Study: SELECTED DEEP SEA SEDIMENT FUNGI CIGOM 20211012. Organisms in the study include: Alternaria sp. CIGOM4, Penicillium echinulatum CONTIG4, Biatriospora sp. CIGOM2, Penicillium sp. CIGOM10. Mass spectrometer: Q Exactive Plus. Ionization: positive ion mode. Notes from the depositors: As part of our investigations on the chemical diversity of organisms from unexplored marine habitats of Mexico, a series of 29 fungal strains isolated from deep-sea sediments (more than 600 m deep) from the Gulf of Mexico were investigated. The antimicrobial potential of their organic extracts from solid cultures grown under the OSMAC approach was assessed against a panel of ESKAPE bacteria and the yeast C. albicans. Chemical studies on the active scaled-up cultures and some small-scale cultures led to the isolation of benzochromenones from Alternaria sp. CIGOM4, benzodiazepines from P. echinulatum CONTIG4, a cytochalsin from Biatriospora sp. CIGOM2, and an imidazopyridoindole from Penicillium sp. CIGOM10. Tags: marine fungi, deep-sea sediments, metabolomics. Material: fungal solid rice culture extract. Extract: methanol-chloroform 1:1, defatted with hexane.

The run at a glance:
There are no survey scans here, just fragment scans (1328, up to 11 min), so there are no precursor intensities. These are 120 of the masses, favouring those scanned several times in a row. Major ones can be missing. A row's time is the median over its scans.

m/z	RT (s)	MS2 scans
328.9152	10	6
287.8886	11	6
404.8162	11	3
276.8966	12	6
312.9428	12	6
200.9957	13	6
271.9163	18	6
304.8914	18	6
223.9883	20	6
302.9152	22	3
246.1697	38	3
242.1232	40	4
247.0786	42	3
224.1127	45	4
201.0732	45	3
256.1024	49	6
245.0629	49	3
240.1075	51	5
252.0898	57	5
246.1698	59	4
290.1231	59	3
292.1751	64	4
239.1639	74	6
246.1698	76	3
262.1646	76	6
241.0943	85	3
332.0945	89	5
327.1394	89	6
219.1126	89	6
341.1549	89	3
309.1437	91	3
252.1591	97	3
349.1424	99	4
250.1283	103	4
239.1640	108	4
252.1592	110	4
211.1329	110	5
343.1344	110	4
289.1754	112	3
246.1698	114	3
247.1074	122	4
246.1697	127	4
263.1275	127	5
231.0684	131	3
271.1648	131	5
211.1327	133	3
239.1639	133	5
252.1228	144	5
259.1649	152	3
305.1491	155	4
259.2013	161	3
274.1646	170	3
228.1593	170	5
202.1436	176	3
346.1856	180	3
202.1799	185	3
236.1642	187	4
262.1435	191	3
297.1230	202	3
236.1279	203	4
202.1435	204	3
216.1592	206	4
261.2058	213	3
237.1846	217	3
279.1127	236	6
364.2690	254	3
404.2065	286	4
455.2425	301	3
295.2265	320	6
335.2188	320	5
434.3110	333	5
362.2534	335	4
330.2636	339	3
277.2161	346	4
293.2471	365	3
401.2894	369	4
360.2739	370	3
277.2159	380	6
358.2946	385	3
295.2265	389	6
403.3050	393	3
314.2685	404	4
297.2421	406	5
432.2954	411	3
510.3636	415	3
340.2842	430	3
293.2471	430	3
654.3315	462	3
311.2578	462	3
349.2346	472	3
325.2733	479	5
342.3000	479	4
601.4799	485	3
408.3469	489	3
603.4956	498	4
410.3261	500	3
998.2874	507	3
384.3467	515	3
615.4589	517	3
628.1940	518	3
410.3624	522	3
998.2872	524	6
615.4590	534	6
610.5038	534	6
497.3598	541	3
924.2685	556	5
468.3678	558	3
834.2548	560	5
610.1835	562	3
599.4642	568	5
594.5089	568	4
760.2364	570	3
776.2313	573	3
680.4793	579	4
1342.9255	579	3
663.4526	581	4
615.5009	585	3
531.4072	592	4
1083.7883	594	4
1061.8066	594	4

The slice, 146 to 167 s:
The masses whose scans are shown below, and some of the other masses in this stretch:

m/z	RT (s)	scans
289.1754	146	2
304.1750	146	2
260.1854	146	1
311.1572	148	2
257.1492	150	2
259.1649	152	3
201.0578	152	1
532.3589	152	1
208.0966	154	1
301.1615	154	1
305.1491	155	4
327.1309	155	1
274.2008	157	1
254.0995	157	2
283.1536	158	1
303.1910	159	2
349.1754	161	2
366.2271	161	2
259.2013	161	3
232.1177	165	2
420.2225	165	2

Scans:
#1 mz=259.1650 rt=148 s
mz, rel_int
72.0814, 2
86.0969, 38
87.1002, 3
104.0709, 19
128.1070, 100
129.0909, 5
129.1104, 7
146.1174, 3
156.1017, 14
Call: C12H23N2O4+; most likely C12H22N2O4 as [M+H]+. No structure assigned. (p = 0.99).
Peak formulas, by exact mass:
- 86.0969: C5H12N+
- 104.0709: C4H10NO2+
- 128.1070: C7H14NO+
- 129.0909: C7H13O2+
- 156.1017: C8H14NO2+

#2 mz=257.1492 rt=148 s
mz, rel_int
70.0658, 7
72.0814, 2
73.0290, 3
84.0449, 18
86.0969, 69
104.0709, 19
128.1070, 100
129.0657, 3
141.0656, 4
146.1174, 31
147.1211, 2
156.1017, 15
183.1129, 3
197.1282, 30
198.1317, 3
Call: Ion formula C12H21N2O4+; adduct and structure open. (p = 0.98). Likely class: Carboxylic acids and derivatives.
Peak formulas, by exact mass:
- 70.0658: C4H8N+
- 84.0449: C4H6NO+
- 86.0969: C5H12N+
- 104.0709: C4H10NO2+
- 128.1070: C7H14NO+
- 146.1174: C7H16NO2+
- 156.1017: C8H14NO2+
- 197.1282: C10H17N2O2+

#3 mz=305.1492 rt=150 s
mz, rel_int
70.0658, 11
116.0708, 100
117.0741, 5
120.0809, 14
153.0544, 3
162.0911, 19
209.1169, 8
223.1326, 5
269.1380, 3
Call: [M+H]+ of C16H20N2O4; probably CC(=O)NC(Cc1ccccc1)C(=O)N1CCCC1C(=O)O or a near isomer. (p = 0.74).
Peak formulas, by exact mass:
- 70.0658: C4H8N+
- 116.0708: C5H10NO2+
- 120.0809: C8H10N+
- 162.0911: C10H12NO+
- 209.1169: C12H17O3+
- 223.1326: C13H19O3+

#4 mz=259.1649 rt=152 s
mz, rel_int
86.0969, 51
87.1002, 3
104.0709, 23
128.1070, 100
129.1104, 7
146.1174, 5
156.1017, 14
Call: C12H23N2O4+; most likely C12H22N2O4 as [M+H]+. No structure assigned. (p = 0.99).
Peak formulas, by exact mass:
- 86.0969: C5H12N+
- 104.0709: C4H10NO2+
- 128.1070: C7H14NO+
- 146.1174: C7H16NO2+
- 156.1017: C8H14NO2+

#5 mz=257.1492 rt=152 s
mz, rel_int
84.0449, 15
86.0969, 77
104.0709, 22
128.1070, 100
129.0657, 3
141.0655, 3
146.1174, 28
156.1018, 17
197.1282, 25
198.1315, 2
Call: Ion formula C12H21N2O4+; adduct and structure open. (p = 0.98).
Peak formulas, by exact mass:
- 84.0449: C4H6NO+
- 86.0969: C5H12N+
- 104.0709: C4H10NO2+
- 128.1070: C7H14NO+
- 146.1174: C7H16NO2+
- 156.1018: C8H14NO2+
- 197.1282: C10H17N2O2+

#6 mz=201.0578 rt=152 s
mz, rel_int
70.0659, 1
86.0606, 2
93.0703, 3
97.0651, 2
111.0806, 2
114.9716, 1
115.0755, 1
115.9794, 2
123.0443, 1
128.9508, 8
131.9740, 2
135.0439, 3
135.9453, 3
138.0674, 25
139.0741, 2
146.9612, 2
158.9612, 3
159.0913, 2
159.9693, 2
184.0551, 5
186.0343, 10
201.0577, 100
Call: C9H13O3S+; most likely C9H12O3S as [M+H]+. No structure assigned. (p = 0.91).
Peak formulas, by exact mass:
- 93.0703: C7H9+
- 97.0651: C6H9O+
- 111.0806: C7H11O+
- 115.0755: C6H11O2+
- 123.0443: C7H7O2+
- 135.0439: C8H7O2+
- 138.0674: C8H10O2+•
- 184.0551: C9H12O2S+•
- 186.0343: C8H10O3S+•
- 201.0577: C9H13O3S+ (precursor)
Chance of each structure for C9H12O3S [M+H]+:
- 1,2-dimethoxy-4-methylsulfinylbenzene, COc1ccc(S(C)=O)cc1OC: 0.28
- something else: 0.72

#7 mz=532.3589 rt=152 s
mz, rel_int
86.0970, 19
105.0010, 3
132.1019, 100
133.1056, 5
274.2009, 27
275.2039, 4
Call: Ion formula probably C26H50N3O8+. (p = 0.55).
Peak formulas, by exact mass:
- 86.0970: C5H12N+
- 132.1019: C6H14NO2+
- 274.2009: C14H28NO4+

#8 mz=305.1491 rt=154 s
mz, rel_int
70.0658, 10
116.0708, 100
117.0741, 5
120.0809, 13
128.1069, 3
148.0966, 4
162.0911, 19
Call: [M+H]+ of C16H20N2O4; probably CC(=O)NC(Cc1ccccc1)C(=O)N1CCCC1C(=O)O or a near isomer. (p = 0.75).
Peak formulas, by exact mass:
- 70.0658: C4H8N+
- 116.0708: C5H10NO2+
- 120.0809: C8H10N+
- 162.0911: C10H12NO+

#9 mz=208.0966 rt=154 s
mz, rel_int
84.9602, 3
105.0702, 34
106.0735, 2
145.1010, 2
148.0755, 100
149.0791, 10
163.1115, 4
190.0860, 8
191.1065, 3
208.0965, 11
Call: C11H14NO3+; most likely C11H13NO3 as [M+H]+. No structure assigned. (p = 0.88).
Peak formulas, by exact mass:
- 105.0702: C8H9+
- 148.0755: C9H10NO+
- 190.0860: C11H12NO2+
- 208.0965: C11H14NO3+ (precursor)
Chance of each structure for C11H13NO3 [M+H]+:
- methyl 2-oxo-2-(2-phenylethylamino)acetate, COC(=O)C(=O)NCCc1ccccc1: 0.22
- 3-oxo-3-(2-phenylethylamino)propanoic acid, O=C(O)CC(=O)NCCc1ccccc1 (in silico): 0.14
- something else: 0.64

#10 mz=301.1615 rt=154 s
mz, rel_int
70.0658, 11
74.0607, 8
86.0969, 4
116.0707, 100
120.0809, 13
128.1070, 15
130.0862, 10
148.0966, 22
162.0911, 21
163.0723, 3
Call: Low-mass fragments fit 162.0911 C10H12NO+, 148.0966 C6H14NO3+, 130.0862 C6H12NO2+, 128.1070 C7H14NO+.

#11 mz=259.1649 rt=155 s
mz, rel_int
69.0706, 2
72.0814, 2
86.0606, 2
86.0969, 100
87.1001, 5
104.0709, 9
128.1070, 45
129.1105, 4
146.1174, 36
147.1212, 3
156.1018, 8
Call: C12H23N2O4+; most likely C12H22N2O4 as [M+H]+. No structure assigned. (p = 0.98).
Peak formulas, by exact mass:
- 86.0969: C5H12N+
- 104.0709: C4H10NO2+
- 128.1070: C7H14NO+
- 146.1174: C7H16NO2+
- 156.1018: C8H14NO2+

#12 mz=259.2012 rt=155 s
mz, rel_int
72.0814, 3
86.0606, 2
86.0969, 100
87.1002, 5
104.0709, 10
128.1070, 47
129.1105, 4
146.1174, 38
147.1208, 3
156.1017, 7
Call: C13H27N2O3+; most likely C13H26N2O3 as [M+H]+. No structure assigned. (p = 0.95).
Peak formulas, by exact mass:
- 86.0969: C5H12N+
- 104.0709: C4H10NO2+
- 128.1070: C7H14NO+
- 146.1174: C7H16NO2+
- 156.1017: C8H14NO2+

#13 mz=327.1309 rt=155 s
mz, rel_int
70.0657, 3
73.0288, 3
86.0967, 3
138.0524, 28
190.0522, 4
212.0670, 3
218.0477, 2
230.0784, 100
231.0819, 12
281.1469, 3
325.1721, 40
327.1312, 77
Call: Comes out with scan 3, and the two masses fit one molecule, C16H20N2O4, as [M+H]+ there and [M+Na]+ here. [M+Na]+ of C16H20N2O4; a weak lead is CC(=O)NC(Cc1ccccc1)C(=O)N1CCCC1C(=O)O or something close to it. (p = 0.69). Likely class: Carboxylic acids and derivatives.
Peak formulas, by exact mass:
- 138.0524: C5H9NNaO2+
- 230.0784: C11H13NNaO3+
- 327.1312: C16H20N2NaO4+ (precursor)

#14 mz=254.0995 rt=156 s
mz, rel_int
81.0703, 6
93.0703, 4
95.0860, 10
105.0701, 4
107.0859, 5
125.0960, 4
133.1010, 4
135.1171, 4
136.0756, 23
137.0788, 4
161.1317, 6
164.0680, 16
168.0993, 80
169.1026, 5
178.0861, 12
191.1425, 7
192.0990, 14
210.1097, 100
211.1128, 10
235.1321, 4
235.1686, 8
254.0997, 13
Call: Losses from the precursor: CO2 to 210.1097, C3H2O3 to 168.0993. Low-mass fragments fit 95.0860 C7H11+, 81.0703 C6H9+.

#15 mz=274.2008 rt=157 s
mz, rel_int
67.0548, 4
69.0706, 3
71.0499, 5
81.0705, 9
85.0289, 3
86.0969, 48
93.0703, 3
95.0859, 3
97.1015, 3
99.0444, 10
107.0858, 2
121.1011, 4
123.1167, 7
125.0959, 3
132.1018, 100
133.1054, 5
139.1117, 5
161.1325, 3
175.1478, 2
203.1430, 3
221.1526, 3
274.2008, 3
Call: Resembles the [M+H]+ spectrum of Leu-C9:0 (CCCCCCCCC(=O)NC(CC(C)C)C(=O)O, m/z 272.2220); the precursor differs by +O -CH2. Formula C14H27NO4, [M+H]+. The formula is firmer than the structure.
Peak formulas, by exact mass:
- 81.0705: C6H9+
- 86.0969: C5H12N+
- 93.0703: C7H9+
- 95.0859: C7H11+
- 97.1015: C7H13+
- 99.0444: C5H7O2+
- 107.0858: C8H11+
- 123.1167: C9H15+
- 125.0959: C8H13O+
- 132.1018: C6H14NO2+
- 139.1117: C9H15O+
- 161.1325: C12H17+
- 274.2008: C14H28NO4+ (precursor)

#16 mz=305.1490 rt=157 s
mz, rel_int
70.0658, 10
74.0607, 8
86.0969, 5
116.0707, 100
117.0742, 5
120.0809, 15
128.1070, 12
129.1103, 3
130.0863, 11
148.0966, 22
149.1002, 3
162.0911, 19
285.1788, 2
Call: [M+H]+ of C16H20N2O4; probably CC(=O)NC(Cc1ccccc1)C(=O)N1CCCC1C(=O)O or a near isomer. (p = 0.72).
Peak formulas, by exact mass:
- 70.0658: C4H8N+
- 74.0607: C3H8NO+
- 86.0969: C5H12N+
- 116.0707: C5H10NO2+
- 120.0809: C8H10N+
- 128.1070: C7H14NO+
- 130.0863: C6H12NO2+
- 148.0966: C6H14NO3+
- 162.0911: C10H12NO+

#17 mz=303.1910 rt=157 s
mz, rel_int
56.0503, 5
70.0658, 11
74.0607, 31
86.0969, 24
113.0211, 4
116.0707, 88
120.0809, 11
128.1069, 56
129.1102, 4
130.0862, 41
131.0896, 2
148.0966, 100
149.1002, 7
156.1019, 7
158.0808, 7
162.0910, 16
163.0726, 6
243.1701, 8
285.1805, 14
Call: Ion formula C14H27N2O5+; adduct and structure open. (p = 0.99). Likely class: Carboxylic acids and derivatives.
Peak formulas, by exact mass:
- 56.0503: C3H6N+
- 70.0658: C4H8N+
- 74.0607: C3H8NO+
- 86.0969: C5H12N+
- 116.0707: C5H10NO2+
- 120.0809: C8H10N+
- 128.1069: C7H14NO+
- 130.0862: C6H12NO2+
- 148.0966: C6H14NO3+
- 156.1019: C8H14NO2+
- 158.0808: C7H12NO3+
- 162.0910: C10H12NO+
- 163.0726: C5H11N2O4+
- 243.1701: C12H23N2O3+
- 285.1805: C14H25N2O4+

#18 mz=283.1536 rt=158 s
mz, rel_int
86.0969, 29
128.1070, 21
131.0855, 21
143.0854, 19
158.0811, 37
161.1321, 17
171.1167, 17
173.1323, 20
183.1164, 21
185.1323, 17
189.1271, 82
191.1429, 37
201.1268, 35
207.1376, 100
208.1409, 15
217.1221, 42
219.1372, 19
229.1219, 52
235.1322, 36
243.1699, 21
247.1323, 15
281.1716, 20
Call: Losses from the precursor: 2 H2O to 247.1323, 3 H2O to 229.1219, CH2O2 + H2O to 219.1372. Low-mass fragments fit 173.1323 C13H17+, 131.0855 C10H11+, 128.1070 C7H14NO+, 86.0969 C5H12N+. Possible markers: 86.0969 (leucine or isoleucine immonium).

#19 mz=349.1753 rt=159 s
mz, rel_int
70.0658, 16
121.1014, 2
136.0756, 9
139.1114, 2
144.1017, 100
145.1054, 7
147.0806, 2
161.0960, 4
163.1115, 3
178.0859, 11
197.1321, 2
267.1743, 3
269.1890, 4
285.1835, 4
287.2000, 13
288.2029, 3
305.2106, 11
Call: C18H25N2O5+; most likely C18H24N2O5 as [M+H]+. No structure assigned. (p = 0.96).
Peak formulas, by exact mass:
- 70.0658: C4H8N+
- 136.0756: C8H10NO+
- 144.1017: C7H14NO2+
- 178.0859: C10H12NO2+
Chance of each structure for C18H24N2O5 [M+H]+:
- CCOC(=O)C1CCCN1C(=O)C(Cc1ccc(O)cc1)NC(C)=O (in silico): 0.20
- something else: 0.80

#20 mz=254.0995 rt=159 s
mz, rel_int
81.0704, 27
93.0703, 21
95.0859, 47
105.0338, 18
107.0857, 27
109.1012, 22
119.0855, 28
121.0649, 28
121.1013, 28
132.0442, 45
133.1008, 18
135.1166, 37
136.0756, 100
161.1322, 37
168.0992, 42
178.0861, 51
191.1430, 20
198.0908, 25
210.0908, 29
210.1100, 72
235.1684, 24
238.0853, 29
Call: C10H17NNaO5+; most likely C10H17NO5 as [M+Na]+. No structure assigned. Another ion of the same compound would help confirm this. (p = 0.88).
Peak formulas, by exact mass:
- 81.0704: C6H9+
- 93.0703: C7H9+
- 95.0859: C7H11+
- 105.0338: C7H5O+
- 107.0857: C8H11+
- 109.1012: C8H13+
- 119.0855: C9H11+
- 121.0649: C8H9O+
- 132.0442: C8H6NO+
- 133.1008: C10H13+
- 136.0756: C8H10NO+
- 168.0992: C7H15NNaO2+
- 178.0861: C10H12NO2+
- 210.1100: C9H17NNaO3+

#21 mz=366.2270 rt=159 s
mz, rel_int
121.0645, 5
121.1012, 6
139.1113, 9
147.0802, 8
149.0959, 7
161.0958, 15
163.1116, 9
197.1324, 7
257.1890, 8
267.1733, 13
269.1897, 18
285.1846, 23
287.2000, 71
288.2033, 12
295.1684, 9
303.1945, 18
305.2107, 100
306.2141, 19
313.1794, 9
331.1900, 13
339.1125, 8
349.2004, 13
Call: C20H32NO5+; most likely C20H28O5 as [M+NH4]+. No structure assigned. (p = 0.99).
Peak formulas, by exact mass:
- 121.0645: C8H9O+
- 139.1113: C9H15O+
- 147.0802: C10H11O+
- 149.0959: C10H13O+
- 161.0958: C11H13O+
- 163.1116: C11H15O+
- 197.1324: C15H17+
- 269.1897: C19H25O+
- 285.1846: C19H25O2+
- 287.2000: C19H27O2+
- 305.2107: C19H29O3+
- 313.1794: C20H25O3+
- 331.1900: C20H27O4+
- 349.2004: C20H29O5+

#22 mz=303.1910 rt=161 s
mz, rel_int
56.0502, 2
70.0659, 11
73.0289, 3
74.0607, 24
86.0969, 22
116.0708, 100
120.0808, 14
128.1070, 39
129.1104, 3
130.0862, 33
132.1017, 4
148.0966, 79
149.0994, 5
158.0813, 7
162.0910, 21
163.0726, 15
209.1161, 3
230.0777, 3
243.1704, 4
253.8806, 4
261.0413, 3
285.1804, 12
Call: Ion formula C14H27N2O5+; adduct and structure open. (p = 0.99). Likely class: Carboxylic acids and derivatives.
Peak formulas, by exact mass:
- 70.0659: C4H8N+
- 74.0607: C3H8NO+
- 86.0969: C5H12N+
- 116.0708: C5H10NO2+
- 120.0808: C8H10N+
- 128.1070: C7H14NO+
- 130.0862: C6H12NO2+
- 132.1017: C6H14NO2+
- 148.0966: C6H14NO3+
- 158.0813: C7H12NO3+
- 162.0910: C10H12NO+
- 243.1704: C12H23N2O3+
- 285.1804: C14H25N2O4+

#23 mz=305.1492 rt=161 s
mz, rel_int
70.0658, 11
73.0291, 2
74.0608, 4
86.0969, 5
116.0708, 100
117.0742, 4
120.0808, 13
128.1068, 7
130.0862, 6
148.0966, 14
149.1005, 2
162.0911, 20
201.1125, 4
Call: [M+H]+ of C16H20N2O4; probably CC(=O)NC(Cc1ccccc1)C(=O)N1CCCC1C(=O)O or a near isomer. (p = 0.73). Likely class: Carboxylic acids and derivatives.
Peak formulas, by exact mass:
- 70.0658: C4H8N+
- 86.0969: C5H12N+
- 116.0708: C5H10NO2+
- 120.0808: C8H10N+
- 128.1068: C7H14NO+
- 130.0862: C6H12NO2+
- 148.0966: C6H14NO3+
- 162.0911: C10H12NO+
- 201.1125: C10H17O4+

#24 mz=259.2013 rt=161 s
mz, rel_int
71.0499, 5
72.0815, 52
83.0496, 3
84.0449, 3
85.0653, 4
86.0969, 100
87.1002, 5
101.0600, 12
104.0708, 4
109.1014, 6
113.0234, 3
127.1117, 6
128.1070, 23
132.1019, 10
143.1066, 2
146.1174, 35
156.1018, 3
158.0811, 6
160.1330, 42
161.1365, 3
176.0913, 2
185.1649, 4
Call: C13H27N2O3+; most likely C13H26N2O3 as [M+H]+. No structure assigned. (p = 0.94).
Peak formulas, by exact mass:
- 71.0499: C4H7O+
- 72.0815: C4H10N+
- 86.0969: C5H12N+
- 101.0600: C5H9O2+
- 104.0708: C4H10NO2+
- 109.1014: C8H13+
- 127.1117: C8H15O+
- 128.1070: C7H14NO+
- 132.1019: C6H14NO2+
- 146.1174: C7H16NO2+
- 158.0811: C7H12NO3+
- 160.1330: C8H18NO2+
Chance of each structure for C13H26N2O3 [M+H]+:
- CCOC(=O)C(NC(=O)C(N)C(C)C)C(C)CC (in silico): 0.13
- something else: 0.87

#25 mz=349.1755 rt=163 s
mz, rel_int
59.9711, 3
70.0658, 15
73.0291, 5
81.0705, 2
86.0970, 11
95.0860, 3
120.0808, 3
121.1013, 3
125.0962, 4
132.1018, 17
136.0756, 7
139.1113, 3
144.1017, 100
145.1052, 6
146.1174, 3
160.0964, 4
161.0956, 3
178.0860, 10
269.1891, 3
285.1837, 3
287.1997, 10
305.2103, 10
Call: C18H25N2O5+; most likely C18H24N2O5 as [M+H]+. No structure assigned. (p = 0.95). Likely class: Carboxylic acids and derivatives.
Peak formulas, by exact mass:
- 70.0658: C4H8N+
- 73.0291: C3H5O2+
- 86.0970: C5H12N+
- 125.0962: C8H13O+
- 132.1018: C6H14NO2+
- 136.0756: C8H10NO+
- 144.1017: C7H14NO2+
- 178.0860: C10H12NO2+
Chance of each structure for C18H24N2O5 [M+H]+:
- CCOC(=O)C1CCCN1C(=O)C(Cc1ccc(O)cc1)NC(C)=O (in silico): 0.20
- something else: 0.80

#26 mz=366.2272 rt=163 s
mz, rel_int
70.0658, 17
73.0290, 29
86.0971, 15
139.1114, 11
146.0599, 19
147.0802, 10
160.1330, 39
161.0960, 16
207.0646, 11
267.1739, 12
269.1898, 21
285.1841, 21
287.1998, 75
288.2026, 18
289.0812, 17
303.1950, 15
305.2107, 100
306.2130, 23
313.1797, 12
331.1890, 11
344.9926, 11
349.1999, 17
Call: Ion formula C20H32NO5+; adduct and structure open. (p = 1.00).
Peak formulas, by exact mass:
- 73.0290: C3H5O2+
- 139.1114: C9H15O+
- 147.0802: C10H11O+
- 160.1330: C8H18NO2+
- 161.0960: C11H13O+
- 207.0646: C11H11O4+
- 267.1739: C19H23O+
- 269.1898: C19H25O+
- 303.1950: C19H27O3+
- 305.2107: C19H29O3+
- 313.1797: C20H25O3+

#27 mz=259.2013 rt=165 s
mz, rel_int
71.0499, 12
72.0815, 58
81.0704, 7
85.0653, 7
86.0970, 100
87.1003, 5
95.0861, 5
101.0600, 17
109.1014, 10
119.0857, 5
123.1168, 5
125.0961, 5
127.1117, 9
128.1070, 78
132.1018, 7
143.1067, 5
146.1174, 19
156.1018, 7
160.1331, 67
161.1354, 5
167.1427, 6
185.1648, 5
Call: C13H27N2O3+; most likely C13H26N2O3 as [M+H]+. No structure assigned. This scan alone may not settle the call. (p = 0.82).
Peak formulas, by exact mass:
- 71.0499: C4H7O+
- 72.0815: C4H10N+
- 81.0704: C6H9+
- 85.0653: C5H9O+
- 86.0970: C5H12N+
- 95.0861: C7H11+
- 101.0600: C5H9O2+
- 109.1014: C8H13+
- 119.0857: C9H11+
- 123.1168: C9H15+
- 125.0961: C8H13O+
- 127.1117: C8H15O+
- 128.1070: C7H14NO+
- 132.1018: C6H14NO2+
- 143.1067: C8H15O2+
- 146.1174: C7H16NO2+
- 156.1018: C8H14NO2+
- 160.1331: C8H18NO2+
- 167.1427: C11H19O+
- 185.1648: C10H21N2O+

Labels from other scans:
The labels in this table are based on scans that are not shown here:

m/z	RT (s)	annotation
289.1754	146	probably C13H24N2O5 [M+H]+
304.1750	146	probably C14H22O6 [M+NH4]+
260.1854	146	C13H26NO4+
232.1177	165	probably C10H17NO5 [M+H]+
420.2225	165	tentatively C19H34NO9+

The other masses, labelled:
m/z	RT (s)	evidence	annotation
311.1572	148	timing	probably [M+Na]+ of the molecule that gives 289.1754 (C13H24N2O5)
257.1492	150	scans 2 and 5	C12H21N2O4+
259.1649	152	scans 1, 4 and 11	probably C12H22N2O4 [M+H]+
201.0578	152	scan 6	probably C9H12O3S [M+H]+
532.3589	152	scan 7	tentatively C26H50N3O8+
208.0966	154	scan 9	probably C11H13NO3 [M+H]+
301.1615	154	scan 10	unassigned
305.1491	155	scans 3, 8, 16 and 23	likely CC(=O)NC(Cc1ccccc1)C(=O)N1CCCC1C(=O)O or an isomer, C16H20N2O4 [M+H]+
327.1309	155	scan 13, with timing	probably [M+Na]+ of the molecule that gives 305.1491 (likely CC(=O)NC(Cc1ccccc1)C(=O)N1CCCC1C(=O)O or an isomer)
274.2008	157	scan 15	probably C14H27NO4 [M+H]+
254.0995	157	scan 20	probably C10H17NO5 [M+Na]+
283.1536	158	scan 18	unassigned
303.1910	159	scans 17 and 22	C14H27N2O5+
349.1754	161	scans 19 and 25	probably C18H24N2O5 [M+H]+
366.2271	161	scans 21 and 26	probably C20H28O5 [M+NH4]+
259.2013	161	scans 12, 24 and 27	probably C13H26N2O3 [M+H]+

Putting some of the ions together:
- At 146 s, 2 masses probably come from one molecule, C13H24N2O5: 289.1754 [M+H]+ and 311.1572 [M+Na]+.
- At 155 s, 2 masses probably come from one molecule, likely CC(=O)NC(Cc1ccccc1)C(=O)N1CCCC1C(=O)O or an isomer (C16H20N2O4): 305.1491 [M+H]+ and 327.1309 [M+Na]+.